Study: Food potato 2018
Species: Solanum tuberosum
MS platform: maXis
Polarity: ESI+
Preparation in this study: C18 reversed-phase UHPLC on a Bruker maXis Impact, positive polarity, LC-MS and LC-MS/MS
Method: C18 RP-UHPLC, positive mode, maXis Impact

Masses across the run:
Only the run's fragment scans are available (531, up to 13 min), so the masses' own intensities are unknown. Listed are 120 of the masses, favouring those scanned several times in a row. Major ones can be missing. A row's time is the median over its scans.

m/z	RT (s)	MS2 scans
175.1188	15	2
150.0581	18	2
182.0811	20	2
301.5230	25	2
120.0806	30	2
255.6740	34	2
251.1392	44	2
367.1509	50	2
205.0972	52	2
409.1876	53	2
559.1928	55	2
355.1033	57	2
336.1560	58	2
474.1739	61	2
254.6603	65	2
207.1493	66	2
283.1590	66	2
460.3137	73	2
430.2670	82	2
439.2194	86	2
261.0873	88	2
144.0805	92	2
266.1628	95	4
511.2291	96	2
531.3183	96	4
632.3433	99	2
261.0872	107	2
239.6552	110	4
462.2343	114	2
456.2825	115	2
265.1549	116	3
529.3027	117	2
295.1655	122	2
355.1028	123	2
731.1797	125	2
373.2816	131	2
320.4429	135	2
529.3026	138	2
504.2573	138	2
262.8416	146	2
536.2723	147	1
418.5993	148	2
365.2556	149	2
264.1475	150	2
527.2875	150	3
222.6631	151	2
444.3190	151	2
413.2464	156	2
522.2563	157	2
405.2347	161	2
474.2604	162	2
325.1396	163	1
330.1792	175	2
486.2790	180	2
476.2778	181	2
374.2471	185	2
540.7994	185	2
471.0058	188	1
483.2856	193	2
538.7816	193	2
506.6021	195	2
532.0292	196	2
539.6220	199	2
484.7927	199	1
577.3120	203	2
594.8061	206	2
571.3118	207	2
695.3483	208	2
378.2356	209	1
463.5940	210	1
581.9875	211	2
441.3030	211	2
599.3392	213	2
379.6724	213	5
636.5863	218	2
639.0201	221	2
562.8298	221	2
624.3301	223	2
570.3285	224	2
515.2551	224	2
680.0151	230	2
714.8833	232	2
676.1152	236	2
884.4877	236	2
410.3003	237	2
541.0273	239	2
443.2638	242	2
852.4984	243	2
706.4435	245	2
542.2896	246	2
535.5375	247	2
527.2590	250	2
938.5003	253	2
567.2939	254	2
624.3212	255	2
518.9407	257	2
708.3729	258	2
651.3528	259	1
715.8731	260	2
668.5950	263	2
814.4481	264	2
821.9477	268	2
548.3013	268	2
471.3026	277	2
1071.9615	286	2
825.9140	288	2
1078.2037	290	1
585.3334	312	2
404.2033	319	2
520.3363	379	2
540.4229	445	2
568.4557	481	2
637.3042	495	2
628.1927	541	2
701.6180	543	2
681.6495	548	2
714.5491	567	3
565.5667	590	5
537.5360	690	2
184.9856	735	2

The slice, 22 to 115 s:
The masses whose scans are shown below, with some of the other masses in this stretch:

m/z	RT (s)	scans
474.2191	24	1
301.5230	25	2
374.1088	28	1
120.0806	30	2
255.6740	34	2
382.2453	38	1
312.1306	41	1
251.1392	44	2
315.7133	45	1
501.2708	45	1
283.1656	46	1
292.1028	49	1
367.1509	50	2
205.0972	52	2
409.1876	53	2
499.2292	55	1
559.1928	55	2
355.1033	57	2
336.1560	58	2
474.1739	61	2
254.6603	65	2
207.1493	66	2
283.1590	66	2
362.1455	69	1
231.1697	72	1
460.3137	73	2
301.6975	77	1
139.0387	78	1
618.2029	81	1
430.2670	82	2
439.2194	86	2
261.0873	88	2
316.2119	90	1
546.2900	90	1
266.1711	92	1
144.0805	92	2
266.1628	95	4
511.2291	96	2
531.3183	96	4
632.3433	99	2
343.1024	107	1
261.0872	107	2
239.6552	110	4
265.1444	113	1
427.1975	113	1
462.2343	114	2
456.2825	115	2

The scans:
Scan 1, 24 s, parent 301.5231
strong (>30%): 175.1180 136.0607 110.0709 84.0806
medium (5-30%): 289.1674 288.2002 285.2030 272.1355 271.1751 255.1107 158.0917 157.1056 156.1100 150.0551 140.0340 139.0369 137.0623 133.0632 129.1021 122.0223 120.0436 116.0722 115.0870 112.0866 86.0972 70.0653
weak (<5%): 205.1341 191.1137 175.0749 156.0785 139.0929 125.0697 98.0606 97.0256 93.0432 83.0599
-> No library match. No confident formula. Low-mass fragments fit 86.0972 C5H12N+, 84.0806 C5H10N+, 70.0653 C4H8N+. Often a marker: 84.0806 (lysine or pipecolate immonium); isomers are possible.

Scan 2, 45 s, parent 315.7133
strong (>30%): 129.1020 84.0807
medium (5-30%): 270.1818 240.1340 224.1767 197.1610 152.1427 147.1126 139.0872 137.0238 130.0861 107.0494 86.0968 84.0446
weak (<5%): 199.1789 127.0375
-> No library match. No confident formula. Low-mass fragments fit 86.0968 C5H12N+, 84.0807 C5H10N+, 84.0446 C4H6NO+. Often a marker: 86.0968 (leucine or isoleucine immonium), 84.0807 (lysine or pipecolate immonium), 84.0446 (glutamate or glutamine fragment); isomers are possible.

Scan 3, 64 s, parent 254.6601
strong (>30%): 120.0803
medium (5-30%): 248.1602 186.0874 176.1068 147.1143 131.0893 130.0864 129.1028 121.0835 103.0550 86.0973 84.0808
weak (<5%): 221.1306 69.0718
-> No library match. No confident formula.

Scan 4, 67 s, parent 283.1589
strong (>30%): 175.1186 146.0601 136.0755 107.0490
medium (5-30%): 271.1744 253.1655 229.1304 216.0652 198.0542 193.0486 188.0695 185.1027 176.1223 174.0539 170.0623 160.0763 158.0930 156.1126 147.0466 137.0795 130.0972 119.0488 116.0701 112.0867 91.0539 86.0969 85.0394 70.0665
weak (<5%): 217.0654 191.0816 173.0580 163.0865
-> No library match. No confident formula. Low-mass fragments fit 116.0701 C5H10NO2+, 86.0969 C5H12N+, 85.0394 C3H5N2O+, 70.0665 C4H8N+.

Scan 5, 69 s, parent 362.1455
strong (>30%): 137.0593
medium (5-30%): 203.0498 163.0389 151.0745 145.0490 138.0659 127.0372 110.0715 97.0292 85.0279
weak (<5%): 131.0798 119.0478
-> Likely formula C15H20O9 ([M+NH4]+, ion C15H24NO9+).
Peak assignments:
- 85.0279: C4H5O2+
- 97.0292: C5H5O2+
- 119.0478: C8H7O+
- 127.0372: C6H7O3+
- 137.0593: C8H9O2+
- 145.0490: C6H9O4+
- 151.0745: C9H11O2+
- 163.0389: C9H7O3+

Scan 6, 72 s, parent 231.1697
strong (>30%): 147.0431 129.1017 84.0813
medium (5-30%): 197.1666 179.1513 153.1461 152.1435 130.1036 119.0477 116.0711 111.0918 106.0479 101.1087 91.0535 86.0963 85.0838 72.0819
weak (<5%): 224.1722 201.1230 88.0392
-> Likely formula C11H22N2O3 ([M+H]+, ion C11H23N2O3+). Likely class: Carboxylic acids and derivatives. A better scan would help confirm this.
Peak assignments:
- 72.0819: C4H10N+
- 84.0813: C5H10N+
- 86.0963: C5H12N+
- 88.0392: C3H6NO2+
- 91.0535: C7H7+
- 101.1087: C5H13N2+
- 111.0918: C6H11N2+
- 116.0711: C5H10NO2+
- 119.0477: C8H7O+
- 152.1435: C10H18N+
- 201.1230: C9H17N2O3+
Candidates for C11H22N2O3 [M+H]+, with the chance of each:
- Valylleucine, CC(C)CC(NC(=O)C(N)C(C)C)C(=O)O 10%
- ValylIsoleucine, CCC(C)C(NC(=O)C(N)C(C)C)C(=O)O 9%
- something else 81%

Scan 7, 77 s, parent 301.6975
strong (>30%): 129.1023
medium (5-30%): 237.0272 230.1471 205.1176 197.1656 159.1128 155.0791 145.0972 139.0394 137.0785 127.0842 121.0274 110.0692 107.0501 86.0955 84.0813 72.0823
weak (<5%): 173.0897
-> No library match. No confident formula. Low-mass fragments fit 86.0955 C5H12N+, 84.0813 C5H10N+, 72.0823 C4H10N+.

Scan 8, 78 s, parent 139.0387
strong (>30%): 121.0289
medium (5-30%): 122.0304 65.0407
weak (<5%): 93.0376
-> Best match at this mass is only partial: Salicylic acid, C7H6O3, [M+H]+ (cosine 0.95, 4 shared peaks). Tentative formulas, best first: C7H7O3+, score 0.93. If right, neutral C7H6O3, [M+H]+. Mass differences fit H2O to 121.0289.

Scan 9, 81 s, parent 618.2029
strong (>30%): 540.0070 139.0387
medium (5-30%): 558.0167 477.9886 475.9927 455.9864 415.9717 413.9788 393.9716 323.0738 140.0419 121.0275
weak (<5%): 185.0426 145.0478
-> Likely formula C26H32O16 ([M+NH4]+, ion C26H36NO16+).
Peak assignments:
- 121.0275: C7H5O2+
- 139.0387: C7H7O3+
- 145.0478: C6H9O4+
- 185.0426: C8H9O5+
- 323.0738: C15H15O8+

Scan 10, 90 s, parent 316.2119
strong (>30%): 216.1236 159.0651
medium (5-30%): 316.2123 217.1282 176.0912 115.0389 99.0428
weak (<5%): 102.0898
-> Tentatively COC(=O)CCC(=O)OCCN1C(C)(C)CC(O)CC1(C)C (C16H29NO5, [M+H]+).
Peak assignments:
- 99.0428: C5H7O2+
- 102.0898: C5H12NO+
- 115.0389: C5H7O3+
- 159.0651: C7H11O4+
- 176.0912: C7H14NO4+
- 216.1236: C10H18NO4+
- 316.2123: C16H30NO5+ (precursor)
Candidates for C16H29NO5 [M+H]+, with the chance of each:
- COC(=O)CCC(=O)OCCN1C(C)(C)CC(O)CC1(C)C 65%
- C=C(CC(=O)OC)OOCCN1C(C)(C)CC(O)CC1(C)C 6%
- COC(=O)CCC(=O)OCCN1C(C)(C)CCC(O)C1(C)C 3%
- something else 26%

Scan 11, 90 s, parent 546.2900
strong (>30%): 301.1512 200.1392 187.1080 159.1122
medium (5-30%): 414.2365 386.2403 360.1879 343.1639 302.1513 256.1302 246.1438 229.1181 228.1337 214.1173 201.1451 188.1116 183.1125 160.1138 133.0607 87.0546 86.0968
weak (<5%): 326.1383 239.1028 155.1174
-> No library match. No confident formula. Low-mass fragments fit 87.0546 C3H7N2O+, 86.0968 C5H12N+.

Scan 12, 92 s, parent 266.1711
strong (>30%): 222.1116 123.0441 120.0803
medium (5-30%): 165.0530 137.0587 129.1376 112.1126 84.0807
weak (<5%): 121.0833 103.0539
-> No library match. No confident formula. Low-mass fragments fit 129.1376 C7H17N2+, 112.1126 C7H14N+, 84.0807 C5H10N+.

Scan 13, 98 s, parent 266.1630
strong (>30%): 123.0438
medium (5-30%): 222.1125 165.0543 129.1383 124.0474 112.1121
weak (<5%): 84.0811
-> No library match. No confident formula. Low-mass fragments fit 129.1383 C7H17N2+, 112.1121 C7H14N+.

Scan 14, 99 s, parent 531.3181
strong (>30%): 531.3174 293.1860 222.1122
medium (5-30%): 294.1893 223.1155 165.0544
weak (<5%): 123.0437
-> Likely Kukoamine A, O=C(CCc1ccc(O)c(O)c1)NCCCNCCCCNCCCNC(=O)CCc1ccc(O)c(O)c1 (C28H42N4O6, [M+H]+). Likely class: Phenols.
Peak assignments:
- 123.0437: C7H7O2+ from *Cc1ccc(O)c(O)c1
- 165.0544: C9H9O3+ from *C(=O)CCc1ccc(O)c(O)c1
- 222.1122: C12H16NO3+ from *CCCNC(=O)CCc1ccc(O)c(O)c1
- 293.1860: C16H25N2O3+ from *CCCCNCCCNC(=O)CCc1ccc(O)c(O)c1
- 531.3174: C28H43N4O6+ (precursor)
Candidates for C28H42N4O6 [M+H]+, with the chance of each:
- Kukoamine A, O=C(CCc1ccc(O)c(O)c1)NCCCNCCCCNCCCNC(=O)CCc1ccc(O)c(O)c1 80%
- Kukoamine B, NCCCN(CCCCNCCCNC(=O)CCc1ccc(O)c(O)c1)C(=O)CCc1ccc(O)c(O)c1 14%
- something else 6%

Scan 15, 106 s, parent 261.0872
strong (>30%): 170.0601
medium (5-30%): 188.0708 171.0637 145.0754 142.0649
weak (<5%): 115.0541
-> Tentatively O=C(O)C1Cc2c([nH]c3ccccc23)C(C(=O)O)N1 (C13H12N2O4, [M+H]+).
Peak assignments:
- 115.0541: C9H7+
- 142.0649: C10H8N+
- 145.0754: C9H9N2+
- 170.0601: C11H8NO+
- 188.0708: C11H10NO2+
Candidates for C13H12N2O4 [M+H]+, with the chance of each:
- O=C(O)C1Cc2c([nH]c3ccccc23)C(C(=O)O)N1 59%
- something else 41%

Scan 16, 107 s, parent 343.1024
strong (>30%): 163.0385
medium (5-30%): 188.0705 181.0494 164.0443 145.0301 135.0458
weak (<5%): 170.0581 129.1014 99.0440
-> [M+H]+ of C15H18O9; a weak lead is Caffeic acid hexoside, O=C(C=Cc1ccc(O)c(O)c1)OC1OC(CO)C(O)C(O)C1O or something close to it.
Peak assignments:
- 99.0440: C5H7O2+
- 163.0385: C9H7O3+
- 181.0494: C9H9O4+

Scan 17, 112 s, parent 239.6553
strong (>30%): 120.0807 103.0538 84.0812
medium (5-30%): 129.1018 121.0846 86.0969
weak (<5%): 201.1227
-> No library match. No confident formula.

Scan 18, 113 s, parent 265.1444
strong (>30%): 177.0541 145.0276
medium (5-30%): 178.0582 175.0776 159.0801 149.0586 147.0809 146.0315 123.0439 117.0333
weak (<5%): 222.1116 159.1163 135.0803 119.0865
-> Ion formula probably C15H21O4+. A better scan would help confirm this.
Peak assignments:
- 117.0333: C8H5O+
- 119.0865: C9H11+
- 123.0439: C7H7O2+
- 135.0803: C9H11O+
- 145.0276: C9H5O2+
- 147.0809: C10H11O+
- 149.0586: C9H9O2+
- 159.0801: C11H11O+
- 159.1163: C12H15+
- 177.0541: C10H9O3+

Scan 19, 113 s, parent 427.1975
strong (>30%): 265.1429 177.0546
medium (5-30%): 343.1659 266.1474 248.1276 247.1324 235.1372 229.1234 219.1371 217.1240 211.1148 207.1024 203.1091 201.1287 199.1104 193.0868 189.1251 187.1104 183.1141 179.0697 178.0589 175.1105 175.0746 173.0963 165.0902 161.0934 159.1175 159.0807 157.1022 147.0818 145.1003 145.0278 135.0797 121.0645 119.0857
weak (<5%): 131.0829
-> Likely formula C21H30O9 ([M+H]+, ion C21H31O9+). A better scan would help confirm this.
Peak assignments:
- 119.0857: C9H11+
- 121.0645: C8H9O+
- 135.0797: C9H11O+
- 145.0278: C9H5O2+
- 145.1003: C11H13+
- 147.0818: C10H11O+
- 157.1022: C12H13+
- 159.0807: C11H11O+
- 159.1175: C12H15+
- 165.0902: C10H13O2+
- 173.0963: C12H13O+
- 175.0746: C11H11O2+
- 175.1105: C12H15O+
- 177.0546: C10H9O3+
- 179.0697: C10H11O3+
- 187.1104: C13H15O+
- 193.0868: C11H13O3+
- 199.1104: C14H15O+
- 201.1287: C14H17O+
- 207.1024: C12H15O3+
- 217.1240: C14H17O2+
- 219.1371: C14H19O2+
- 229.1234: C15H17O2+
- 247.1324: C15H19O3+
- 265.1429: C15H21O4+

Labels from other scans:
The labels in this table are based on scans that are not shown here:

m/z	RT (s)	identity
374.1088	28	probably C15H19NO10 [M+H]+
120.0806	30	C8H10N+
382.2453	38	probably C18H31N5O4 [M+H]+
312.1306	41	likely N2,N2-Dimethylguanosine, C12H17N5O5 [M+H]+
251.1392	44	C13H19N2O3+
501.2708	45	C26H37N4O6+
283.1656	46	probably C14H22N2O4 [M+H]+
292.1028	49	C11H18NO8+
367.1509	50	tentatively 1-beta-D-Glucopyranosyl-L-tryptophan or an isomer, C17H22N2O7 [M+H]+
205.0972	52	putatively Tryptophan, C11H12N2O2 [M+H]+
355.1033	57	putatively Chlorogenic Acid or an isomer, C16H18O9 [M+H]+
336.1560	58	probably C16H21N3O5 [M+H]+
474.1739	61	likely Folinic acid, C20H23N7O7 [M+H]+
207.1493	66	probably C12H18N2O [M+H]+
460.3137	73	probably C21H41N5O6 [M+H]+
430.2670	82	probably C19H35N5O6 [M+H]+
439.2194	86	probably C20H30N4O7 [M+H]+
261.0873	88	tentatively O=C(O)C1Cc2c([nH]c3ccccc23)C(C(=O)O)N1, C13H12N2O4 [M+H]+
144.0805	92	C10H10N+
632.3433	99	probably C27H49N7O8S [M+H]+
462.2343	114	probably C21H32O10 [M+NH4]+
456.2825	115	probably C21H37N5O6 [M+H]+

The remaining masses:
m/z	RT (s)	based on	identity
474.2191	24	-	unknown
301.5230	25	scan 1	unknown
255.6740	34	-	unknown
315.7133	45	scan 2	unknown
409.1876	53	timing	probably [2M+H]+ of the molecule that gives 205.0972 (putatively Tryptophan)
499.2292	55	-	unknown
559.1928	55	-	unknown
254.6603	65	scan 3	unknown
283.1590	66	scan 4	unknown
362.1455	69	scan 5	probably C15H20O9 [M+NH4]+
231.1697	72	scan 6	probably C11H22N2O3 [M+H]+
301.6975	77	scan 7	unknown
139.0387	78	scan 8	unknown
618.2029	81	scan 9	probably C26H32O16 [M+NH4]+
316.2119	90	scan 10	tentatively COC(=O)CCC(=O)OCCN1C(C)(C)CC(O)CC1(C)C, C16H29NO5 [M+H]+, usually a lab contaminant
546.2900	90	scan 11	unknown
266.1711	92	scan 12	unknown
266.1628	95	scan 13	unknown
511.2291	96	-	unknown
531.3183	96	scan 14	likely Kukoamine A, C28H42N4O6 [M+H]+
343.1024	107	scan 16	tentatively Caffeic acid hexoside or an isomer, C15H18O9 [M+H]+
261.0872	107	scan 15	tentatively O=C(O)C1Cc2c([nH]c3ccccc23)C(C(=O)O)N1, C13H12N2O4 [M+H]+
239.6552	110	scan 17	unknown
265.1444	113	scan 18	tentatively C15H21O4+
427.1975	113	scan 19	probably C21H30O9 [M+H]+

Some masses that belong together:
- At 52 s, 2 masses probably come from one molecule, putatively Tryptophan (C11H12N2O2): 205.0972 [M+H]+ and 409.1876 [2M+H]+.